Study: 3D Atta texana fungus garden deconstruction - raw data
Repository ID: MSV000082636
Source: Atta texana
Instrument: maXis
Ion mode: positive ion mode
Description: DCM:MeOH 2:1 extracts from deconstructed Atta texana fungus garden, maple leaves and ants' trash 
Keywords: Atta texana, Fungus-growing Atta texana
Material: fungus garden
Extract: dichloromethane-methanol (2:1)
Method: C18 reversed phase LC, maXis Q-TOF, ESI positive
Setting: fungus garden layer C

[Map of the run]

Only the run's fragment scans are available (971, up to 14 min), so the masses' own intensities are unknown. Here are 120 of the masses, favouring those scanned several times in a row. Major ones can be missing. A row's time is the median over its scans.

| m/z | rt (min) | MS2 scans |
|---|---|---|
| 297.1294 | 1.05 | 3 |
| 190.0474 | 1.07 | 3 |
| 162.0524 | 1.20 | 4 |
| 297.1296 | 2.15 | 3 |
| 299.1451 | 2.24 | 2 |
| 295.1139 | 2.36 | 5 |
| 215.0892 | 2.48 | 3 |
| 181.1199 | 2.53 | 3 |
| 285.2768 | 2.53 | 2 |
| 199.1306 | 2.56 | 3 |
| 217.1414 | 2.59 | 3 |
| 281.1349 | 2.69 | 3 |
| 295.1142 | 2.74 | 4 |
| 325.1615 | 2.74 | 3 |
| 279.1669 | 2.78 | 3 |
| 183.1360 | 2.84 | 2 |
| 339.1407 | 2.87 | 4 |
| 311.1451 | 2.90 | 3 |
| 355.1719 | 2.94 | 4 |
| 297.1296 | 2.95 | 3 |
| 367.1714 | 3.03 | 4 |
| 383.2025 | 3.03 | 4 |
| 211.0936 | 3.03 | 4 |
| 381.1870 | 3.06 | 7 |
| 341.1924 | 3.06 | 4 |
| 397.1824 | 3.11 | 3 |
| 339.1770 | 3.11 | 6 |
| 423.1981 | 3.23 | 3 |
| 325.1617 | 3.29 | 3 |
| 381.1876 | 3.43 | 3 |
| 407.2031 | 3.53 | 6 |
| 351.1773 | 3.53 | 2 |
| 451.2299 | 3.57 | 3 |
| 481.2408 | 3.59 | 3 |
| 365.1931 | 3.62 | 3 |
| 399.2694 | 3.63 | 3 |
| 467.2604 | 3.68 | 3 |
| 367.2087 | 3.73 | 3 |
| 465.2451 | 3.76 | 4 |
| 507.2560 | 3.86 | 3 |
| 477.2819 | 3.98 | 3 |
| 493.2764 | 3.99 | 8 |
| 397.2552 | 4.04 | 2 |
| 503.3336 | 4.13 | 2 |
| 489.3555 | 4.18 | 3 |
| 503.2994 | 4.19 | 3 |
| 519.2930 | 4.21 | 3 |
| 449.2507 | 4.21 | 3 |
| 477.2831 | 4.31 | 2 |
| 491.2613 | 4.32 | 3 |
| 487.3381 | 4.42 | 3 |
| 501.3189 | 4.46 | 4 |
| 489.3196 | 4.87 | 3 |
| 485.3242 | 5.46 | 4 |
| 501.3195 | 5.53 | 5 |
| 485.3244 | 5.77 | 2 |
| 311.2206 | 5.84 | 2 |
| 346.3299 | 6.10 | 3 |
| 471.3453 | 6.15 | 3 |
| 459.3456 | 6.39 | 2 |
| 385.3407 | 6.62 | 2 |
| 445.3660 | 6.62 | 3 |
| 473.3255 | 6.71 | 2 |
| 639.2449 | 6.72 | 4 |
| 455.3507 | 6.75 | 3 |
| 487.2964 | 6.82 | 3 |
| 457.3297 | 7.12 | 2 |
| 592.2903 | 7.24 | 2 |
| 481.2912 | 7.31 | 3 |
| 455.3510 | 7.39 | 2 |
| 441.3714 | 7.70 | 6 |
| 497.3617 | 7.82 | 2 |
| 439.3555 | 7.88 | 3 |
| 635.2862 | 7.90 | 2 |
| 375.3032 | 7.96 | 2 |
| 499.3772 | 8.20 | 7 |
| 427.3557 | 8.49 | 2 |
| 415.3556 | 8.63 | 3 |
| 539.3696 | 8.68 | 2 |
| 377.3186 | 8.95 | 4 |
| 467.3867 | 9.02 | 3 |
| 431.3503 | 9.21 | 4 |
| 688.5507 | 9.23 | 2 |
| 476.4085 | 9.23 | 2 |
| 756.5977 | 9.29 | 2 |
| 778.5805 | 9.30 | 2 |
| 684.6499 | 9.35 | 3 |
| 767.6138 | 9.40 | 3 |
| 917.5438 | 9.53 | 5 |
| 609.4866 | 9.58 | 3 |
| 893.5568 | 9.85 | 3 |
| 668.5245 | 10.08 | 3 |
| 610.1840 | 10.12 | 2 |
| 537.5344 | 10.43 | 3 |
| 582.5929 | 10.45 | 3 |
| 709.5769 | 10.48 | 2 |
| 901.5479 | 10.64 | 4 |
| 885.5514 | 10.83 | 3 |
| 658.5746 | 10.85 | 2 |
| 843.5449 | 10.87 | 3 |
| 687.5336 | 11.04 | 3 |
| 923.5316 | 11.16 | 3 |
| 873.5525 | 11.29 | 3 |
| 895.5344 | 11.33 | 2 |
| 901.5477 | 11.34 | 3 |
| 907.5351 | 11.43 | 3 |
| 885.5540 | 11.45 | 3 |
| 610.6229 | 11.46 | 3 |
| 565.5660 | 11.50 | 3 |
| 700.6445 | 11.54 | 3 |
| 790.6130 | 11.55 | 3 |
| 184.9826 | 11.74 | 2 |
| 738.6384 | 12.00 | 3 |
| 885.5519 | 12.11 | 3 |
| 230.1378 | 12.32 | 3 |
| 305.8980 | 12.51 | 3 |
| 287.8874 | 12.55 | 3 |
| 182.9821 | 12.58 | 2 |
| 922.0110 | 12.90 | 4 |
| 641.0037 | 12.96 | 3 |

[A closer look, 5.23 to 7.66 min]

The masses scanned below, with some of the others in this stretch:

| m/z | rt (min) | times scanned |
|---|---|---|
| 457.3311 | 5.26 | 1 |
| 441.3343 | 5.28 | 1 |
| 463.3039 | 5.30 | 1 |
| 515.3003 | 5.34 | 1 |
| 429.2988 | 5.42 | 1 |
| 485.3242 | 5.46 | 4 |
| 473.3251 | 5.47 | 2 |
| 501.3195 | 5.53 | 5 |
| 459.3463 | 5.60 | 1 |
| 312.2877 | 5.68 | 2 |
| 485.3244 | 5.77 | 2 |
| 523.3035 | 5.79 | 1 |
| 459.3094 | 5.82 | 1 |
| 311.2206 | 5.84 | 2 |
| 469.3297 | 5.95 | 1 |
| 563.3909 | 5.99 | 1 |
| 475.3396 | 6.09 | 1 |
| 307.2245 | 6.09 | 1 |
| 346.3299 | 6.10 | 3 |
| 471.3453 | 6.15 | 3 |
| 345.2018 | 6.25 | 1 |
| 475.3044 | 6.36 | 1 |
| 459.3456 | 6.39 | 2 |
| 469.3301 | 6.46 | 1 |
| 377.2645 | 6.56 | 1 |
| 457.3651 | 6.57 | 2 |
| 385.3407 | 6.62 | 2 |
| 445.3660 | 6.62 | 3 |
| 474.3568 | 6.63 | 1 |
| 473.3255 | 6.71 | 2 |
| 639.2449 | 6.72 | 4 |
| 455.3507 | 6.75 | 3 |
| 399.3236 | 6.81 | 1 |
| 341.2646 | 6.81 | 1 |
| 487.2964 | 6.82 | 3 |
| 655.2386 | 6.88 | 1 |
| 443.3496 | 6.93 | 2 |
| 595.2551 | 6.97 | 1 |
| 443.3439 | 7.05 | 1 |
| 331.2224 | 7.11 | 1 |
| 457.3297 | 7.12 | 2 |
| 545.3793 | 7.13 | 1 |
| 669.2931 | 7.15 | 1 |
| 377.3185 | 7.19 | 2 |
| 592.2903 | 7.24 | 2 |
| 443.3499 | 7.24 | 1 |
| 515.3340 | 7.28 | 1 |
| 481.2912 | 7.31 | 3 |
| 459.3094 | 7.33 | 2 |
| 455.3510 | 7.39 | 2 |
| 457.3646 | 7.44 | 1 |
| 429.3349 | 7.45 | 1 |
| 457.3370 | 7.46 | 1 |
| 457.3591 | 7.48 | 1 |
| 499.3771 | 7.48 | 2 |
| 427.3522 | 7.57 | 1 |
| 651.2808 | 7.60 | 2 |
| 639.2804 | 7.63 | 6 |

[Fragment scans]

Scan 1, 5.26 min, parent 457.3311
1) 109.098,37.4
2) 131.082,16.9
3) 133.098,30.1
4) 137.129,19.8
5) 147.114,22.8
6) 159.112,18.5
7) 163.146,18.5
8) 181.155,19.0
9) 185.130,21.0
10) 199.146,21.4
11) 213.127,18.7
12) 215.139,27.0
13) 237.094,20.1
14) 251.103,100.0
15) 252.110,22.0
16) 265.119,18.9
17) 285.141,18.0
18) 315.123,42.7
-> Ion formula probably C29H45O4+. Some main peaks are unassigned, so the spectrum may be mixed.

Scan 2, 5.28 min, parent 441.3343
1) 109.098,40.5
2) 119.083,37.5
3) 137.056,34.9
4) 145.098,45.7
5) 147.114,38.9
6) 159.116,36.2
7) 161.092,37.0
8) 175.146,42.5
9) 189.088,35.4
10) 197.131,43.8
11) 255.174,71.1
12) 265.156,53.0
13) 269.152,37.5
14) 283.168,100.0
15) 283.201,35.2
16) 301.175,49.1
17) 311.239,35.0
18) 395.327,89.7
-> Composition C29H45O3+; not identified further. This scan alone may not settle the call. Some main peaks are unassigned, so the spectrum may be mixed.

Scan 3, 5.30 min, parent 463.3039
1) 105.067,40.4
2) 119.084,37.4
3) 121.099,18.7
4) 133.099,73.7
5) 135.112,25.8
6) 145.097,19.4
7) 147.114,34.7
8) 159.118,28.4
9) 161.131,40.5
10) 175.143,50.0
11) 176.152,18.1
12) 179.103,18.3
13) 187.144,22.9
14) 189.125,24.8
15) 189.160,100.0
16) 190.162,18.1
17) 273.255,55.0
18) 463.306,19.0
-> Ion formula probably C27H43O6+. This scan alone may not settle the call. Some main peaks are unassigned, so the spectrum may be mixed.

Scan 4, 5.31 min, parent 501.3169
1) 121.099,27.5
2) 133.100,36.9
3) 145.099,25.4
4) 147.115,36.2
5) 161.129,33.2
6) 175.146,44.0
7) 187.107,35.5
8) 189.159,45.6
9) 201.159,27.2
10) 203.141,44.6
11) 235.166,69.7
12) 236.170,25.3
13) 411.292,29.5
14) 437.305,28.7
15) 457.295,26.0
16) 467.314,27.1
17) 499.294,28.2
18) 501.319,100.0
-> Ion formula probably C28H46NaO6+. This scan alone may not settle the call.

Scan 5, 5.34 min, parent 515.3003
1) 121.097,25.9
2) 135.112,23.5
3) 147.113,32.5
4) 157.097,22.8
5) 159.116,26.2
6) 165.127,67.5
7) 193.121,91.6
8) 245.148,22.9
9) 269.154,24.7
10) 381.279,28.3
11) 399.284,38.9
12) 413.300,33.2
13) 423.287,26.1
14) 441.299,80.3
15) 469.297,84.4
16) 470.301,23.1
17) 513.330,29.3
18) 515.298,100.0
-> Composition C30H43O7+; not identified further. This scan alone may not settle the call.

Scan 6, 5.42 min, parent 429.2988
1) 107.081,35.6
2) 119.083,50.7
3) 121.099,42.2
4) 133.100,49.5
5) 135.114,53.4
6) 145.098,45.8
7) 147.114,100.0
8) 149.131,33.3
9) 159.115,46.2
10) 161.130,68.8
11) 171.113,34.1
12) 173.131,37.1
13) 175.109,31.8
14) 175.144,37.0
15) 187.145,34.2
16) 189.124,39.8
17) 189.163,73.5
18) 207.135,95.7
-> Composition C27H41O4+; not identified further. This scan alone may not settle the call. Some main peaks are unassigned, so the spectrum may be mixed.

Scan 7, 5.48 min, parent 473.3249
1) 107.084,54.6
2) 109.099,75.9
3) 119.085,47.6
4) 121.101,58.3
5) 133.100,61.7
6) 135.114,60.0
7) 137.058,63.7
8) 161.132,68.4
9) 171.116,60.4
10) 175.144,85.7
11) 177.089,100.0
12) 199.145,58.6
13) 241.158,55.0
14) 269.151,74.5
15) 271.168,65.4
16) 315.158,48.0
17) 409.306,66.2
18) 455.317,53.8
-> Likely formula C29H44O5 ([M+H]+, ion C29H45O5+).

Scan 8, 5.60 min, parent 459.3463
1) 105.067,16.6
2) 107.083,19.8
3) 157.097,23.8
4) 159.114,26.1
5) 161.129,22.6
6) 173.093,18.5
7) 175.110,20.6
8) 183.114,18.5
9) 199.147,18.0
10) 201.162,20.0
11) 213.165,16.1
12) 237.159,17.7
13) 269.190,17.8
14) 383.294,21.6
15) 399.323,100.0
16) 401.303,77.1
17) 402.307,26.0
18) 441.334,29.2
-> Composition C29H47O4+; not identified further. This scan alone may not settle the call. Some main peaks are unassigned, so the spectrum may be mixed.

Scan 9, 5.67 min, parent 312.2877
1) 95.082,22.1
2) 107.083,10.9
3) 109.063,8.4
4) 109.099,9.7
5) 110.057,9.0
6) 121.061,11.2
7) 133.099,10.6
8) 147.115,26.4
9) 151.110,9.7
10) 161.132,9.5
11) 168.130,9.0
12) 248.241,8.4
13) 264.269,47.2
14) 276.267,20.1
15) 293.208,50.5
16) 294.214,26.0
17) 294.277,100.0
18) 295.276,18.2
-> Composition C19H38NO2+; not identified further. Some main peaks are unassigned, so the spectrum may be mixed.

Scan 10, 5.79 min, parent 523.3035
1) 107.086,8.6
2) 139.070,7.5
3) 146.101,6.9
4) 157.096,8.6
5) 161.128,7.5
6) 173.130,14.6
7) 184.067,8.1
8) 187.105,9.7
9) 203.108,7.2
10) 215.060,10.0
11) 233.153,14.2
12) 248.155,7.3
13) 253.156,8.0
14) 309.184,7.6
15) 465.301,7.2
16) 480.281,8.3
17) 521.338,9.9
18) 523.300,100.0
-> Ion formula probably C30H44NaO6+. This scan alone may not settle the call.

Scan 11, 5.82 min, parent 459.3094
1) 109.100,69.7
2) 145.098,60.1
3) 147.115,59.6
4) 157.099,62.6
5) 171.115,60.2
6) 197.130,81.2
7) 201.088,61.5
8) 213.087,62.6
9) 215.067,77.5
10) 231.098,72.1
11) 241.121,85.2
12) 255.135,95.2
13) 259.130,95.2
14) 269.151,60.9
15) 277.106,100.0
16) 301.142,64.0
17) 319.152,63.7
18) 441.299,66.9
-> Composition C28H43O5+; not identified further. This scan alone may not settle the call. Some main peaks are unassigned, so the spectrum may be mixed.

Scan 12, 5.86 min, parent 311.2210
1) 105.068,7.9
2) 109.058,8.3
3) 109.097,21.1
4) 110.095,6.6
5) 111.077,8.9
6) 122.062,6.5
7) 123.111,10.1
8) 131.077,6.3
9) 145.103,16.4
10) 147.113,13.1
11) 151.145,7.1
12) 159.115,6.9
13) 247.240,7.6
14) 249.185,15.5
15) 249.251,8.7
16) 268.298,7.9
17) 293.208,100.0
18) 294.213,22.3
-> Ion formula probably C18H31O4+.

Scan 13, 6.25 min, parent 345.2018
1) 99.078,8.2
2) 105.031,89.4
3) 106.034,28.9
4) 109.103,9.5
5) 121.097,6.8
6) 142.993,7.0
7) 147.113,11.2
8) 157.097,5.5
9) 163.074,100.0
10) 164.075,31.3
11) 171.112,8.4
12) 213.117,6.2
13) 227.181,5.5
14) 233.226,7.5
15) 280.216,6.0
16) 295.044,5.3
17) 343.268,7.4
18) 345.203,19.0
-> Fragments with one fitting formula: 147.113 C6H15N2O2+, 121.097 C4H13N2O2+.

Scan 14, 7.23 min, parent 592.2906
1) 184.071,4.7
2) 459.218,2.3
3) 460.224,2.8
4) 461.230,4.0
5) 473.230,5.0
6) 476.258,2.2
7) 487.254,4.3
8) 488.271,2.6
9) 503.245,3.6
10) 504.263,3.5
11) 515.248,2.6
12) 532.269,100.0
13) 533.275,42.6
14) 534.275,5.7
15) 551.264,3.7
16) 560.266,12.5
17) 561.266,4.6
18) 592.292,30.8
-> Likely formula C35H37N5O4 ([M+H]+, ion C35H38N5O4+).
Annotated peaks:
- 184.071 C7H10N3O3+
- 532.269 C33H34N5O2+ (C2H4O2 lost)
- 560.266 C34H34N5O3+ (CH4O lost)
- 592.292 precursor

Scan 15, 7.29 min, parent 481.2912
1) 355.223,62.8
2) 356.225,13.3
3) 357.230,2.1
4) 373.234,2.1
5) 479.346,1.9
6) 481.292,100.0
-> Likely formula C28H42O5 ([M+Na]+, ion C28H42NaO5+).
Annotated peaks:
- 355.223 C21H32NaO3+
- 481.292 precursor

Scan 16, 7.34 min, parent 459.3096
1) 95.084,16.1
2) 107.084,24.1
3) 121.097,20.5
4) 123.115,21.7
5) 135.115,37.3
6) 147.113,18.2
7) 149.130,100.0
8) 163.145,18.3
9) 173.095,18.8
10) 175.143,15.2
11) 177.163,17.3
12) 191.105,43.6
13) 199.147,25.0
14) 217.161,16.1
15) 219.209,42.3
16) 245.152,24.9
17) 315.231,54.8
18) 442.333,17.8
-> Appears at about the same time as scan 15, and together they fit one molecule, C28H42O5, as [M+Na]+ there and [M+H]+ here. So this ion is probably C28H43O5+.

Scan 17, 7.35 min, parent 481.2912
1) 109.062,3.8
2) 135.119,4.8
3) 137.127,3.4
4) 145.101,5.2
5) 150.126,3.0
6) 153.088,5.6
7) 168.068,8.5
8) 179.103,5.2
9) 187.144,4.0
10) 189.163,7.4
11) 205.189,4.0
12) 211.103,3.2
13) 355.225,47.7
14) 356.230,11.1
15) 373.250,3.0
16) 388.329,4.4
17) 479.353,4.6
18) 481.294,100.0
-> Likely formula C28H42O5 ([M+Na]+, ion C28H42NaO5+). This scan alone may not settle the call.
Structure candidates for C28H42O5 [M+Na]+, most likely first:
- Chaxine B, CC(C)C(C)C=CC(C)C1CCC2C(=CC(=O)OC3(C)CCC(O)CC3=O)C(=O)CCC21C: 0.29
- CC(C)C(C)C=CC(C)C1CCC2C(=CC(=O)OC3CCC(C)(O)C(=O)C3)C(=O)CCC21C: 0.04
- something else: 0.67
Annotated peaks:
- 109.062 C5H10NaO+
- 145.101 C11H13+
- 153.088 C7H14NaO2+
- 189.163 C14H21+
- 373.250 C25H34NaO+
- 481.294 precursor

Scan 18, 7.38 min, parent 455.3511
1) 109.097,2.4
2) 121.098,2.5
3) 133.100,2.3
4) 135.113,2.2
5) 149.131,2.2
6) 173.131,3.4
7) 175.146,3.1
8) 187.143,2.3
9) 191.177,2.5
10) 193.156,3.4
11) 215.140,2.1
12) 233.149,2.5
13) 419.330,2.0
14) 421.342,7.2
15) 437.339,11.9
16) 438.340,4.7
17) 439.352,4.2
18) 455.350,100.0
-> Composition C30H47O3+; not identified further. This scan alone may not settle the call.

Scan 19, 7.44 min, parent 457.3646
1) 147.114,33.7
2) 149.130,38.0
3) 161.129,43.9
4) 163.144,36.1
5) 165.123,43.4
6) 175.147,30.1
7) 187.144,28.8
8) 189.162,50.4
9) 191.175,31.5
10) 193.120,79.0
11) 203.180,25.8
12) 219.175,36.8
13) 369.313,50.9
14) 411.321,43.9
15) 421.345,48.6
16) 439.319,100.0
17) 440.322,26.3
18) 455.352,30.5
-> Composition C30H49O3+; not identified further. This scan alone may not settle the call.

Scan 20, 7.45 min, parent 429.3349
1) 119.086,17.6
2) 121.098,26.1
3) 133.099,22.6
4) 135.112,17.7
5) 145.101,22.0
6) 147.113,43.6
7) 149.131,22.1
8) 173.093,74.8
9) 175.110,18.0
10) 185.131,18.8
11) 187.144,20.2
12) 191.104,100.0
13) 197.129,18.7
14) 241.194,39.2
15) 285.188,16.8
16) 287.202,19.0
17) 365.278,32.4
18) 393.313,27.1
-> Composition C28H45O3+; not identified further. This scan alone may not settle the call. Some main peaks are unassigned, so the spectrum may be mixed.

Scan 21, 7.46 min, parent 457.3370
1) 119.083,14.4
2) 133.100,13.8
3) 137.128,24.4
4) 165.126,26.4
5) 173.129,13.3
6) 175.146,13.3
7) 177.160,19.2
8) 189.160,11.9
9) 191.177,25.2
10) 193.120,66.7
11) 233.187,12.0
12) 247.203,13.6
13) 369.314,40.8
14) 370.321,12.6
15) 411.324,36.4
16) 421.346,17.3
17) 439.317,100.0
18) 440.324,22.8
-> Unassigned.

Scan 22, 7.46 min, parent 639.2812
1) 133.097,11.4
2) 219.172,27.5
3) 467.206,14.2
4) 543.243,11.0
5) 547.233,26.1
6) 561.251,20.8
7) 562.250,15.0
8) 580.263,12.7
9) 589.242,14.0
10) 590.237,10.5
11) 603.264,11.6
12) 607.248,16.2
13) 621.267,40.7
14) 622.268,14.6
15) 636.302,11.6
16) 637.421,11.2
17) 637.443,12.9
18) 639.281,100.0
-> Ion formula probably C36H39N4O7+.

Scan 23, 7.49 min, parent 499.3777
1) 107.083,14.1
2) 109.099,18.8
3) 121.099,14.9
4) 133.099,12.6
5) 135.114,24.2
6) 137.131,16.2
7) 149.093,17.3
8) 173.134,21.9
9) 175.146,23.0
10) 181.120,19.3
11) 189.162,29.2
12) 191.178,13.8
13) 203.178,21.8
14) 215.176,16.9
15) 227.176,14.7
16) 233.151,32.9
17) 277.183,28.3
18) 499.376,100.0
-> Composition C32H51O4+; not identified further. Some main peaks are unassigned, so the spectrum may be mixed.

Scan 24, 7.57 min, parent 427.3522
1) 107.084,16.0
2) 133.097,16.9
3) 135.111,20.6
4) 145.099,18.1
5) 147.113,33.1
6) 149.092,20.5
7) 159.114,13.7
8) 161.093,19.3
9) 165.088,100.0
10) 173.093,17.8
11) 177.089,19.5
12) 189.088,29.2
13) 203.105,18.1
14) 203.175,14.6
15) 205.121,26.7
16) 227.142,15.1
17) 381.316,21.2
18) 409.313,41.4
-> Fragments with one fitting formula: 149.092 C5H13N2O3+.

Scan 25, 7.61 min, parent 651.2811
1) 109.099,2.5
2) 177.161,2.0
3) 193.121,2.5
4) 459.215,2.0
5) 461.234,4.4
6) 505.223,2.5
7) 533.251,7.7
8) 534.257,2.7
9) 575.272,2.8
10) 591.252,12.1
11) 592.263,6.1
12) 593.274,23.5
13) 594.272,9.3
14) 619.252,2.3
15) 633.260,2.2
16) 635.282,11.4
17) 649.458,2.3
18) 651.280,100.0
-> Ion formula probably C37H39N4O7+. This scan alone may not settle the call.

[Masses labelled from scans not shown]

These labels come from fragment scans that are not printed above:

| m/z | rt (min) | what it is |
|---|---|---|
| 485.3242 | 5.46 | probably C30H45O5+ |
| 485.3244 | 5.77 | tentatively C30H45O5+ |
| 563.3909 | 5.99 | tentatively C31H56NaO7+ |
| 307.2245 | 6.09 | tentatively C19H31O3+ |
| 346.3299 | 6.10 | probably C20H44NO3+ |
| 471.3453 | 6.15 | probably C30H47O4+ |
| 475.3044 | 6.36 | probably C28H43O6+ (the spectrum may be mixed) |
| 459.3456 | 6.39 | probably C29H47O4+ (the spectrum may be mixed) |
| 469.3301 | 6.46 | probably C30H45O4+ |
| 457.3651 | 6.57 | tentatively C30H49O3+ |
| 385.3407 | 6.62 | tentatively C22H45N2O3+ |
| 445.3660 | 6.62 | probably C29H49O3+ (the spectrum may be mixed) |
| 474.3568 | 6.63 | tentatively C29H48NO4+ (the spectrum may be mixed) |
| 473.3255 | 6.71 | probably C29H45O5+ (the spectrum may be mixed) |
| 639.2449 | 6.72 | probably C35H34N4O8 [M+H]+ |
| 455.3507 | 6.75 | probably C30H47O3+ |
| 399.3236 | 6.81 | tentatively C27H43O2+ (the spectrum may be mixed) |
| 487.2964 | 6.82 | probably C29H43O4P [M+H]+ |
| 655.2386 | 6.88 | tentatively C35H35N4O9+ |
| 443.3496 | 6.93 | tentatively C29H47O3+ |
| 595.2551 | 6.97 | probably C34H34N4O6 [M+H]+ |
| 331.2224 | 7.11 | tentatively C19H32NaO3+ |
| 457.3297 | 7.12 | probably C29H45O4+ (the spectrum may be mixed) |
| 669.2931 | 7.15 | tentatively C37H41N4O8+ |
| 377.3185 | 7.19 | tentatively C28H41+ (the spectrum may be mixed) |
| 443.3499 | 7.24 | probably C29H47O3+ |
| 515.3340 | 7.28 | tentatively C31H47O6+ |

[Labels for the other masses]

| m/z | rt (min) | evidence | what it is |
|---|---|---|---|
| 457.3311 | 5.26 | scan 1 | tentatively C29H45O4+ (the spectrum may be mixed) |
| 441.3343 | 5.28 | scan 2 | probably C29H45O3+ (the spectrum may be mixed) |
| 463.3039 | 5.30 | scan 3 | tentatively C27H43O6+ (the spectrum may be mixed) |
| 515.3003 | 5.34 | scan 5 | probably C30H43O7+ |
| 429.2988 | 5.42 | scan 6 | probably C27H41O4+ (the spectrum may be mixed) |
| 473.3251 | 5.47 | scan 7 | probably C29H44O5 [M+H]+ |
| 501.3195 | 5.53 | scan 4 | tentatively C28H46NaO6+ |
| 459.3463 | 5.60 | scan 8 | probably C29H47O4+ (the spectrum may be mixed) |
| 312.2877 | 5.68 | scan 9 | probably C19H38NO2+ (the spectrum may be mixed) |
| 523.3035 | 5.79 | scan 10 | tentatively C30H44NaO6+ |
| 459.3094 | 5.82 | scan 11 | probably C28H43O5+ (the spectrum may be mixed) |
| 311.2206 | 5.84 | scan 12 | tentatively C18H31O4+ |
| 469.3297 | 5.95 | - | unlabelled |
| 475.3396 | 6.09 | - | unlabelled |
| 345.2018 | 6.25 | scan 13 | unlabelled |
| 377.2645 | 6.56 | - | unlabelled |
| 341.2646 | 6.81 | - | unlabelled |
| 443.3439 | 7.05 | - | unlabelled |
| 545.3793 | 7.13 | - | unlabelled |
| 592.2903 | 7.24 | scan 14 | probably C35H37N5O4 [M+H]+ |
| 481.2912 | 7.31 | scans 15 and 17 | probably C28H42O5 [M+Na]+ |
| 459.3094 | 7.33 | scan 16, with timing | probably [M+H]+ of the molecule that gives 481.2912 (C28H42O5) |
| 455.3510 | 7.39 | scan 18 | probably C30H47O3+ |
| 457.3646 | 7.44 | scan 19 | probably C30H49O3+ |
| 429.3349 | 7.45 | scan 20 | probably C28H45O3+ (the spectrum may be mixed) |
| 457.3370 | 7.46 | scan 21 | unlabelled |
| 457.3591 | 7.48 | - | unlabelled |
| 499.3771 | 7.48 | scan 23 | probably C32H51O4+ (the spectrum may be mixed) |
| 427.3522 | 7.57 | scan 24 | unlabelled |
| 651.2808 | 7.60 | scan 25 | tentatively C37H39N4O7+ |
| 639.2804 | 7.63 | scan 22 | tentatively C36H39N4O7+ |

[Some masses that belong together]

- At 7.31 min, 2 masses probably come from one molecule, C28H42O5: 481.2912 [M+Na]+ and 459.3094 [M+H]+.